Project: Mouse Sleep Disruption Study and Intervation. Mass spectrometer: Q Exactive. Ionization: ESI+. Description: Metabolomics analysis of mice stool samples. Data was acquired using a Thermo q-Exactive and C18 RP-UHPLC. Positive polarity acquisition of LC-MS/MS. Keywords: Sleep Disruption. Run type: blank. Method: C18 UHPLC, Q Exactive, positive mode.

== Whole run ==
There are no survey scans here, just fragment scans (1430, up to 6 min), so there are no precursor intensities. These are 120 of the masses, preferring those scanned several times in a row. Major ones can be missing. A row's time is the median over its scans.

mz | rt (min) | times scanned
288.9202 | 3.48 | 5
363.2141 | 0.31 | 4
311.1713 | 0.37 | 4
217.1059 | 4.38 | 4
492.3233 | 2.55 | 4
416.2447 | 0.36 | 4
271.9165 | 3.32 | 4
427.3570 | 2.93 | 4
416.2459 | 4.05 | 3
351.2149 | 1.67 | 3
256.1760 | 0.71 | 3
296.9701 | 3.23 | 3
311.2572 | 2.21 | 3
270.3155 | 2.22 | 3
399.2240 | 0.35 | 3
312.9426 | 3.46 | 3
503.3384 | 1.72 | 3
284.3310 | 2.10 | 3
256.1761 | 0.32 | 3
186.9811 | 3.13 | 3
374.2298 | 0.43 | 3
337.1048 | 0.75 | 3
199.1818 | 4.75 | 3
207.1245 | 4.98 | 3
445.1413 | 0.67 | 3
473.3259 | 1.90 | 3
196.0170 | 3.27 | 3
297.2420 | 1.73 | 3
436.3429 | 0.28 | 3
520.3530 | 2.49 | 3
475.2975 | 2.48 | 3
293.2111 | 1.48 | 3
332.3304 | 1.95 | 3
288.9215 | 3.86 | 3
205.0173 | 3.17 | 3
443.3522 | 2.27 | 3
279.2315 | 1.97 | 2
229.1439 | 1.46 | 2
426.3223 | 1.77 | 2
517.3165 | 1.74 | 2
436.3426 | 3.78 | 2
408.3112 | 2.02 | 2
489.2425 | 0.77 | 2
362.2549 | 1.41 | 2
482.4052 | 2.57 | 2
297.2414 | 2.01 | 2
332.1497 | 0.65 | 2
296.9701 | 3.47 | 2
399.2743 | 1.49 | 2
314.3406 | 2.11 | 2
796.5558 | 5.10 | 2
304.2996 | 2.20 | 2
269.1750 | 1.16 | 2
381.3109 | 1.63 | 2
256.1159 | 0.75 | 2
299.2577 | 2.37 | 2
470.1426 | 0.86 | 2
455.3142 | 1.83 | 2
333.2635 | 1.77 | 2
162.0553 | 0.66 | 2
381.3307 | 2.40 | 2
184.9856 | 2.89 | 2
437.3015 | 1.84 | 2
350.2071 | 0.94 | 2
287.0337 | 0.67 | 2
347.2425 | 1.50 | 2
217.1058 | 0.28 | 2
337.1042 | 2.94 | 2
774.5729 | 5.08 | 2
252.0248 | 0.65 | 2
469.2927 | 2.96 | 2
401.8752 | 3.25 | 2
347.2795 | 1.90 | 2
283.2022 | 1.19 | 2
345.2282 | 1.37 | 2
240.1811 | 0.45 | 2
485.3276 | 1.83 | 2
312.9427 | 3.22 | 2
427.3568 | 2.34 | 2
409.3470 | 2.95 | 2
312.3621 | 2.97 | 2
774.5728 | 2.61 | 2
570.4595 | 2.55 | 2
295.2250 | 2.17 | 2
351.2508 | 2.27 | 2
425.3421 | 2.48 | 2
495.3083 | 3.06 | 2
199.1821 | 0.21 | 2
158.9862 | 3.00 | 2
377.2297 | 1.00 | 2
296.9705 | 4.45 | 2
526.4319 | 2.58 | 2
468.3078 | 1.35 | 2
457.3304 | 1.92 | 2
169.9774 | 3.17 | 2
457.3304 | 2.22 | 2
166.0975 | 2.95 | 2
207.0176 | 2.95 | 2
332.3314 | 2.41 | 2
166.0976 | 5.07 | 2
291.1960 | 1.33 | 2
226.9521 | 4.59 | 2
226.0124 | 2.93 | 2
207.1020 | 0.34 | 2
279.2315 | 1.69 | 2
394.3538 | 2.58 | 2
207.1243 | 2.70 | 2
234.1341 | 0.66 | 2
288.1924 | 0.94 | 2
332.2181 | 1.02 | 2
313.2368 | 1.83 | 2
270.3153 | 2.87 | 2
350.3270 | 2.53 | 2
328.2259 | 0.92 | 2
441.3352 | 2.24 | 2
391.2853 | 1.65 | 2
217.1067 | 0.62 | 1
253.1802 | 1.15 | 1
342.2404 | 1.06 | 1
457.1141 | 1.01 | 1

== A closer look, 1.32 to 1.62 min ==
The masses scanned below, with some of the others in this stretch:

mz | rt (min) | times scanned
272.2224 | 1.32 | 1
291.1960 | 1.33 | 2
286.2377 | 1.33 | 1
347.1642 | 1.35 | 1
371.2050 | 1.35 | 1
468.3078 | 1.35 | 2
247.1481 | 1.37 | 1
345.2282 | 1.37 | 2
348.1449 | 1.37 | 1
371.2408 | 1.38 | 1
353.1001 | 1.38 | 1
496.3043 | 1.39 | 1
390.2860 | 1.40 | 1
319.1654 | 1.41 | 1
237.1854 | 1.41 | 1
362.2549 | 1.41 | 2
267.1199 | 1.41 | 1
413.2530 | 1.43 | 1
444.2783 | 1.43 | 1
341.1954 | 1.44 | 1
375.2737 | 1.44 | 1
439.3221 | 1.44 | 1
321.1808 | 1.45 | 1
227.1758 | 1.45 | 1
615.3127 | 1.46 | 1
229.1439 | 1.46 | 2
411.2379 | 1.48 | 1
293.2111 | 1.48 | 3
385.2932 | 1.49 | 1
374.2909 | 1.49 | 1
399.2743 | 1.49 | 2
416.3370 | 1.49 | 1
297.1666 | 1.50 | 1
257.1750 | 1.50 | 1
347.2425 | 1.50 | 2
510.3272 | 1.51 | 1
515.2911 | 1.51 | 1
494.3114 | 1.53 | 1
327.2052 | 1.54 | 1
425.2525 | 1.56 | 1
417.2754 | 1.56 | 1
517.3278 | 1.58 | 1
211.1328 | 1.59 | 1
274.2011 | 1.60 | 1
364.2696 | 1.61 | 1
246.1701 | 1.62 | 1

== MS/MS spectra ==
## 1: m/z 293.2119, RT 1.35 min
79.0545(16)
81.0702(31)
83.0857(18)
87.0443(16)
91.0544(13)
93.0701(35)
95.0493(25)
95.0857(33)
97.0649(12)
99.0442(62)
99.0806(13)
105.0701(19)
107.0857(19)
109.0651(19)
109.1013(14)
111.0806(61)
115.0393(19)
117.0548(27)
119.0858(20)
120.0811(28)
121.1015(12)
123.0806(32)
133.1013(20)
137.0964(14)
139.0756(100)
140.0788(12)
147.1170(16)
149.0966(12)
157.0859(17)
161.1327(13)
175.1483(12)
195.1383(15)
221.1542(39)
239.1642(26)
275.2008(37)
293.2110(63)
Losses from the precursor: H2O to 275.2008. Small ions: 133.1013 C10H13+, 117.0548 C5H9O3+, 95.0857 C7H11+, 93.0701 C7H9+, 81.0702 C6H9+.

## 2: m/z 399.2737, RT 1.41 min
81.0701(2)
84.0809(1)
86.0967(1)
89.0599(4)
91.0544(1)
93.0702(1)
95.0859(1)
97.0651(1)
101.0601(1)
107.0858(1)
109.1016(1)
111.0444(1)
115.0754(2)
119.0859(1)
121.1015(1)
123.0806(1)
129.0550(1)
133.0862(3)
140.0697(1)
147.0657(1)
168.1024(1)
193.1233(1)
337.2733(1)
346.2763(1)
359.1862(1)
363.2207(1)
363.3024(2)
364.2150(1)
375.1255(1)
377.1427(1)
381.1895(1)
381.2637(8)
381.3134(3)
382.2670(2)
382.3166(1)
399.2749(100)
Losses from the precursor: H2O to 381.2637. Small ions: 109.1016 C8H13+, 95.0859 C7H11+, 89.0599 C4H9O2+, 84.0809 C5H10N+, 81.0701 C6H9+.

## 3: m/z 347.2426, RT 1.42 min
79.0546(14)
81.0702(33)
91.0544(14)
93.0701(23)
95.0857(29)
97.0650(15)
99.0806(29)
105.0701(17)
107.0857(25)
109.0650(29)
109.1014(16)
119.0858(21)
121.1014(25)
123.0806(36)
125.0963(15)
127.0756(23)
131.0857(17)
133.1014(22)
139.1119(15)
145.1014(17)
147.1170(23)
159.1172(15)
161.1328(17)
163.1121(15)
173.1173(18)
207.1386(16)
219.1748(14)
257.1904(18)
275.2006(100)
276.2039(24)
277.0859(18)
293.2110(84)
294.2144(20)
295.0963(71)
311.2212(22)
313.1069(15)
Losses from the precursor: 2 H2O to 311.2212, 3 H2O to 293.2110. Peaks explained: 293.2110 C18H29O3+, 275.2006 C18H27O2+, 123.0806 C8H11O+, 81.0702 C6H9+. Ion C18H35O6+, likely [M+H]+ of C18H34O6; structure open. Estimated probability 0.90.

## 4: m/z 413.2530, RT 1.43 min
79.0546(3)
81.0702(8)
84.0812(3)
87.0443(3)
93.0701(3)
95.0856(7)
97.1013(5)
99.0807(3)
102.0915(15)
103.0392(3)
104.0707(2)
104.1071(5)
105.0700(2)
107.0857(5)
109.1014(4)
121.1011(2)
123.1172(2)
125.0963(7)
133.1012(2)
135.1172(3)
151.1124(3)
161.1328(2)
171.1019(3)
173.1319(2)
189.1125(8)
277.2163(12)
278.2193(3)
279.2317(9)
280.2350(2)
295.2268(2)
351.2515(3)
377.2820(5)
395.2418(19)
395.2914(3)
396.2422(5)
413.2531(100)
Losses from the precursor: H2O to 395.2418. Small ions: 107.0857 C8H11+, 104.1071 C5H14NO+, 97.1013 C7H13+, 95.0856 C7H11+, 81.0702 C6H9+.

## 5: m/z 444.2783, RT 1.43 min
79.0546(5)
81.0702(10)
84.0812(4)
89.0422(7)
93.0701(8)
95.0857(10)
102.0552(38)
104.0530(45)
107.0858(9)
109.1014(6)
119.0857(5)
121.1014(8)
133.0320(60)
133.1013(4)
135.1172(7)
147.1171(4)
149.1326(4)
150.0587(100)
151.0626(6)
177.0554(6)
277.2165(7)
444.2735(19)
Small ions: 107.0858 C8H11+, 102.0552 C4H8NO2+, 95.0857 C7H11+, 93.0701 C7H9+, 81.0702 C6H9+. Tentative formulas, best first: C23H42NO5S+, score 0.60.

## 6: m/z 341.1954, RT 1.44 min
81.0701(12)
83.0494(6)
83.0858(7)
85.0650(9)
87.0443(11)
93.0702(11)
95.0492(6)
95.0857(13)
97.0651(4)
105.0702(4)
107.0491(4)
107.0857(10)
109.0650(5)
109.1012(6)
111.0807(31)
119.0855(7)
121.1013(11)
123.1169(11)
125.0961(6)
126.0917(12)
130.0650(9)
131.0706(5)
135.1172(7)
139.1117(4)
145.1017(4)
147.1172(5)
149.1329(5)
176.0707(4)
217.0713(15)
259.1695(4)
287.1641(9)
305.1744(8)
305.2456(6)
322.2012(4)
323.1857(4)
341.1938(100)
Losses from the precursor: H2O to 323.1857, 2 H2O to 305.1744, 3 H2O to 287.1641. Small ions: 123.1169 C9H15+, 95.0857 C7H11+, 93.0702 C7H9+, 87.0443 C4H7O2+, 81.0701 C6H9+.

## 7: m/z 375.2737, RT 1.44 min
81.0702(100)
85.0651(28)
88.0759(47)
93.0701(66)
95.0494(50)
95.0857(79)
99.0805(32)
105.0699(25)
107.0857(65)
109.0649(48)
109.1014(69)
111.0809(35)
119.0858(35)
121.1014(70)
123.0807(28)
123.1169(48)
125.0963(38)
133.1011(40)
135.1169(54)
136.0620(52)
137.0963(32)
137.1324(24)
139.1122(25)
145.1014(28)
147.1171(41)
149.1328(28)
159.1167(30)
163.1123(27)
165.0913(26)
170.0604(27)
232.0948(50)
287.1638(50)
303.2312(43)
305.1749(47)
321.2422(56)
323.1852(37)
Losses from the precursor: 3 H2O to 321.2422. Assigned ions: 121.1014 C9H13+, 95.0857 C7H11+, 81.0702 C6H9+. Ion C20H39O6+, likely [M+H]+ of C20H38O6; structure open. Estimated probability 0.82.

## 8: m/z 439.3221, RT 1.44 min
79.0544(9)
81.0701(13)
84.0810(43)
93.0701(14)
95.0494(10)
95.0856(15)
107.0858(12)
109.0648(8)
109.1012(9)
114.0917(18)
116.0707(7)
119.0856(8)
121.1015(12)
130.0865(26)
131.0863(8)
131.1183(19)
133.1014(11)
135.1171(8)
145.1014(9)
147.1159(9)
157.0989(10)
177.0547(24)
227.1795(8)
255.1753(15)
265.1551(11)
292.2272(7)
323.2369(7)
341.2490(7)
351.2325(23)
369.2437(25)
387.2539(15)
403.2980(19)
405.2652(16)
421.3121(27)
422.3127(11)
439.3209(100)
Losses from the precursor: H2O to 421.3121. Small ions: 121.1015 C9H13+, 95.0856 C7H11+, 93.0701 C7H9+, 84.0810 C5H10N+, 81.0701 C6H9+.

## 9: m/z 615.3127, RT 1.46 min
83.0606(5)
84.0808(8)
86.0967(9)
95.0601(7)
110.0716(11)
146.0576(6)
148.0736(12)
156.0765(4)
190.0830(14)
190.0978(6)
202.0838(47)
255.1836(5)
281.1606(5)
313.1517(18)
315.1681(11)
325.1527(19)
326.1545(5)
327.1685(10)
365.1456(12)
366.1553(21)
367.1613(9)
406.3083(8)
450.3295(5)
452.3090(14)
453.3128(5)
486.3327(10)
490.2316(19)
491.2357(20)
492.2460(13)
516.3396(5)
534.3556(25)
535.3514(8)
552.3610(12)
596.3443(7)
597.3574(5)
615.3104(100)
Small ions: 156.0765 C6H10N3O2+, 95.0601 C5H7N2+, 86.0967 C5H12N+, 84.0808 C5H10N+, 83.0606 C4H7N2+.

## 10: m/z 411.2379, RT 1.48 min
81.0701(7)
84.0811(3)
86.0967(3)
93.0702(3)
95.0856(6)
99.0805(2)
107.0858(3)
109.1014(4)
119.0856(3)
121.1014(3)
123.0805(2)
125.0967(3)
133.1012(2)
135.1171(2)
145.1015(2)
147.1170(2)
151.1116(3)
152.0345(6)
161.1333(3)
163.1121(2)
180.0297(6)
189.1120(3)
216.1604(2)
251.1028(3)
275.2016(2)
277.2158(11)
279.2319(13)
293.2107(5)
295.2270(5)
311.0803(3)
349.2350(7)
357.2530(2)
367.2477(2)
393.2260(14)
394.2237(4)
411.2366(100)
Losses from the precursor: CO2 to 367.2477. Small ions: 121.1014 C9H13+, 119.0856 C9H11+, 109.1014 C8H13+, 95.0856 C7H11+, 81.0701 C6H9+.

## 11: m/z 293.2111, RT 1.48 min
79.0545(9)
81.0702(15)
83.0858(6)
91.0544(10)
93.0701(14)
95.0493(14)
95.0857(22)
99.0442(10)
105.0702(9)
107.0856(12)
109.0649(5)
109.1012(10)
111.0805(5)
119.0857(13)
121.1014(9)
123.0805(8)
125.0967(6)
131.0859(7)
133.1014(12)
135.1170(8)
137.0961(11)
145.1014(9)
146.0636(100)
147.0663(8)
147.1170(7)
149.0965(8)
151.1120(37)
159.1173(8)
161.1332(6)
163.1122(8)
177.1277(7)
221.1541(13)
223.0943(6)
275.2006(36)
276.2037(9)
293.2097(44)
Losses from the precursor: H2O to 275.2006. Fragments: 275.2006 C18H27O2+, 151.1120 C10H15O+, 95.0857 C7H11+, 95.0493 C6H7O+, 93.0701 C7H9+, 81.0702 C6H9+. Ion formula C18H29O3+; adduct and structure open. Estimated probability 0.98.

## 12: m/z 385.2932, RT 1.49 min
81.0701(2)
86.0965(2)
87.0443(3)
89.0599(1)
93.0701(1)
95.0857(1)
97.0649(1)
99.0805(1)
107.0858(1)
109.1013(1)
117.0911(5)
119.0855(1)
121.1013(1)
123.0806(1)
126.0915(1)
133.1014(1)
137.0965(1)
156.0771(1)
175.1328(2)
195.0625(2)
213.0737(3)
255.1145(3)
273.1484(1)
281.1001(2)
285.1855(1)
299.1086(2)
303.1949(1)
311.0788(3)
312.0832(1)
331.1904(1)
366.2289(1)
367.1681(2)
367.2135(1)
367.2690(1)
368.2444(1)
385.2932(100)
Small ions: 95.0857 C7H11+, 93.0701 C7H9+, 87.0443 C4H7O2+, 86.0965 C5H12N+, 81.0701 C6H9+.

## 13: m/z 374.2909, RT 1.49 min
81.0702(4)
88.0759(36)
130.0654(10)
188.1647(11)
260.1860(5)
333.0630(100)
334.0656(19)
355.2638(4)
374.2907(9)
Small ions: 130.0654 C9H8N+, 88.0759 C4H10NO+.

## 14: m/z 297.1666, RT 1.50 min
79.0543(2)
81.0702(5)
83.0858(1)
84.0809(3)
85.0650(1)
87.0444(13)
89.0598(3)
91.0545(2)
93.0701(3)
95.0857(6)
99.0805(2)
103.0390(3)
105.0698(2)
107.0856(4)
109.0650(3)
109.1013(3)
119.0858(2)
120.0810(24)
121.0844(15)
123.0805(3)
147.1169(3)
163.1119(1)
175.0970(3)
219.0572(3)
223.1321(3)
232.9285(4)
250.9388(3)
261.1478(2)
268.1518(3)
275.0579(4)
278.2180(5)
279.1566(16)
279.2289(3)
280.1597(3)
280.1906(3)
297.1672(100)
Losses from the precursor: H2O to 279.1566. Small ions: 107.0856 C8H11+, 95.0857 C7H11+, 93.0701 C7H9+, 87.0444 C4H7O2+, 81.0702 C6H9+.

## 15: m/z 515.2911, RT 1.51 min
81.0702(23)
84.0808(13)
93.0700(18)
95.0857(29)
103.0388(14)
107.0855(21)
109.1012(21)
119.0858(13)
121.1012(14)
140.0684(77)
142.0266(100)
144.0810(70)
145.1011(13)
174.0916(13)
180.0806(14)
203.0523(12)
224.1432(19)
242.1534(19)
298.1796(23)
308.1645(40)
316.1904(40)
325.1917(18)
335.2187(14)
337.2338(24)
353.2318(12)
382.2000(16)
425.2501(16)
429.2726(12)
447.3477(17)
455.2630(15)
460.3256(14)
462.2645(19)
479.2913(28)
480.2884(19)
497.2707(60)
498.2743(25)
Small ions: 144.0810 C10H10N+, 109.1012 C8H13+, 107.0855 C8H11+, 95.0857 C7H11+, 81.0702 C6H9+.

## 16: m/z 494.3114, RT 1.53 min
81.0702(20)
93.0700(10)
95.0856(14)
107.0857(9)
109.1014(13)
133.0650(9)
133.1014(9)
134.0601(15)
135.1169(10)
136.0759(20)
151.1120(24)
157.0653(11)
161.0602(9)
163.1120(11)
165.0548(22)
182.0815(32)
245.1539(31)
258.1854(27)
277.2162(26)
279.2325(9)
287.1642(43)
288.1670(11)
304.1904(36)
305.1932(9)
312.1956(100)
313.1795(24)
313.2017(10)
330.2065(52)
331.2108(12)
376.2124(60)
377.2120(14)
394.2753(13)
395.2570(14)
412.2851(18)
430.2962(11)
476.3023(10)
Losses from the precursor: H2O to 476.3023, CH2O2 + H2O to 430.2962. Fragments: 376.2124 C21H30NO5+, 330.2065 C20H28NO3+, 287.1642 C18H23O3+. Ion C27H44NO7+, likely [M+H]+ of C27H43NO7; structure open. Estimated probability 0.72.

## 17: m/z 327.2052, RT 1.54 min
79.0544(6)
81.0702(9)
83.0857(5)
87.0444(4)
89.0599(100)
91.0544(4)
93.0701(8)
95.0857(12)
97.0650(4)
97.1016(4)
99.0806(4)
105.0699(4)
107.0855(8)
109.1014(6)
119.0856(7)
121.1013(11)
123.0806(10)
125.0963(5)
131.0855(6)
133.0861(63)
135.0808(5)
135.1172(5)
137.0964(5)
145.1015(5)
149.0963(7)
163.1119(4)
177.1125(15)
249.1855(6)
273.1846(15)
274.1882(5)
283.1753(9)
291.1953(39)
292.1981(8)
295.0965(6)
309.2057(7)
Small ions: 121.1013 C9H13+, 95.0857 C7H11+, 93.0701 C7H9+, 89.0599 C4H9O2+, 81.0702 C6H9+.

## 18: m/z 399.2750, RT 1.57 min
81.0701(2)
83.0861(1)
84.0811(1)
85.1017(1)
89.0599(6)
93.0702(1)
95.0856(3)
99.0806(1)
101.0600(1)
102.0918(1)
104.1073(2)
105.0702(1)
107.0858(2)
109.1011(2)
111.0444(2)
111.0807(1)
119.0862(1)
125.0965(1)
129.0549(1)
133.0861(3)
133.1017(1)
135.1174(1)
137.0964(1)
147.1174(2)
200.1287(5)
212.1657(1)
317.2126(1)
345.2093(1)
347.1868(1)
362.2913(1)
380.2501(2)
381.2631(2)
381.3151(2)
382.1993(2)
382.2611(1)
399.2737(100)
Small ions: 109.1011 C8H13+, 107.0858 C8H11+, 95.0856 C7H11+, 89.0599 C4H9O2+, 81.0701 C6H9+.

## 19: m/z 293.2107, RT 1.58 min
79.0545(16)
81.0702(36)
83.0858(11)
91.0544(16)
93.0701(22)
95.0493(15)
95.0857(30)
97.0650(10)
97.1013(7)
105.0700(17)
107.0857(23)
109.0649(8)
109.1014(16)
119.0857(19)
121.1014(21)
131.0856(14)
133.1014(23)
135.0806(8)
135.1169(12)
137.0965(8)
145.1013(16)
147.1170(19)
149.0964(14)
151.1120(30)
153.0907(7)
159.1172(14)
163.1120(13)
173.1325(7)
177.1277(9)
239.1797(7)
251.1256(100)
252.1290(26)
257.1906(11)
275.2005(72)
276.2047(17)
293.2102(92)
Losses from the precursor: H2O to 275.2005, 2 H2O to 257.1906. Assigned product ions: 275.2005 C18H27O2+, 151.1120 C10H15O+, 133.1014 C10H13+, 107.0857 C8H11+, 95.0857 C7H11+, 81.0702 C6H9+. Ion formula C18H29O3+; adduct and structure open. Estimated probability 1.00.

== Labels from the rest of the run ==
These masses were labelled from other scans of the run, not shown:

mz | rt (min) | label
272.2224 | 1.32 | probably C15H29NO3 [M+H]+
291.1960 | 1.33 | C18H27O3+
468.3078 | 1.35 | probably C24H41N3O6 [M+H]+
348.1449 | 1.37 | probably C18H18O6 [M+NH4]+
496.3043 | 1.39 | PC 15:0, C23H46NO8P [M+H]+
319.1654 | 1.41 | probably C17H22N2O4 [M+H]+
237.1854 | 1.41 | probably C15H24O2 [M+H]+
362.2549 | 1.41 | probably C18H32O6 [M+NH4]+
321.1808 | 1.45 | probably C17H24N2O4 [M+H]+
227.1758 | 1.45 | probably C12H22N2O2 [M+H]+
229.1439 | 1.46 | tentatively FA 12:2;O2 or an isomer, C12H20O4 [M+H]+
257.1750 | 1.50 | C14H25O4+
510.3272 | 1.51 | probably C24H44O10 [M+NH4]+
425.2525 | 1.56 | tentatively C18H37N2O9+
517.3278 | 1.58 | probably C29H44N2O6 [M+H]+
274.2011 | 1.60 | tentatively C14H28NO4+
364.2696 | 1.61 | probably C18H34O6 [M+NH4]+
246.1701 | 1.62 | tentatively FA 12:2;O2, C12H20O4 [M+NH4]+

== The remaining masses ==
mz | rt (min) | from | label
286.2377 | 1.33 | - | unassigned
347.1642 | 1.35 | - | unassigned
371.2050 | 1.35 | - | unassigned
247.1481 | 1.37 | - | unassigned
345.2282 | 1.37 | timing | probably [M+H]+ of the molecule that gives 362.2549 (C18H32O6)
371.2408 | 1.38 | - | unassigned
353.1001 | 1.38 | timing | probably [M+Na]+ of the molecule that gives 348.1449 (C18H18O6)
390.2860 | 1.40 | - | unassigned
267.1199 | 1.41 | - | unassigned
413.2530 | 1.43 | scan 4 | unassigned
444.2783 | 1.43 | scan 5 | unassigned
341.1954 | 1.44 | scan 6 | unassigned
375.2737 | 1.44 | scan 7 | probably C20H38O6 [M+H]+
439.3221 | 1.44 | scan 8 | unassigned
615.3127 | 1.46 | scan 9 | unassigned
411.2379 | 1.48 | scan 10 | unassigned
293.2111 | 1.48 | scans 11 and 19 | C18H29O3+
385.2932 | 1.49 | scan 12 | unassigned
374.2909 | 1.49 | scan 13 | unassigned
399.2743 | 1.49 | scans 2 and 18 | unassigned
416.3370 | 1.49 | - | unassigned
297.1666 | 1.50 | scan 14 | unassigned
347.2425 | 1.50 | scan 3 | probably C18H34O6 [M+H]+
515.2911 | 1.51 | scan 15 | unassigned
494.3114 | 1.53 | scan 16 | probably C27H43NO7 [M+H]+
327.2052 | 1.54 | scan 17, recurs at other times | unassigned (perhaps background, or a peak's tail)
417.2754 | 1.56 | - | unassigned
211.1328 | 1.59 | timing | probably [M+H-H2O]+ of the molecule that gives 246.1701 (tentatively FA 12:2;O2)

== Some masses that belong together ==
- At 1.37 min, 2 masses probably come from one molecule, C18H18O6: 348.1449 [M+NH4]+ and 353.1001 [M+Na]+.
- At 1.41 min, 2 masses probably come from one molecule, C18H32O6: 362.2549 [M+NH4]+ and 345.2282 [M+H]+.
- At 1.62 min, 2 masses probably come from one molecule, tentatively FA 12:2;O2 (C12H20O4): 246.1701 [M+NH4]+ and 211.1328 [M+H-H2O]+.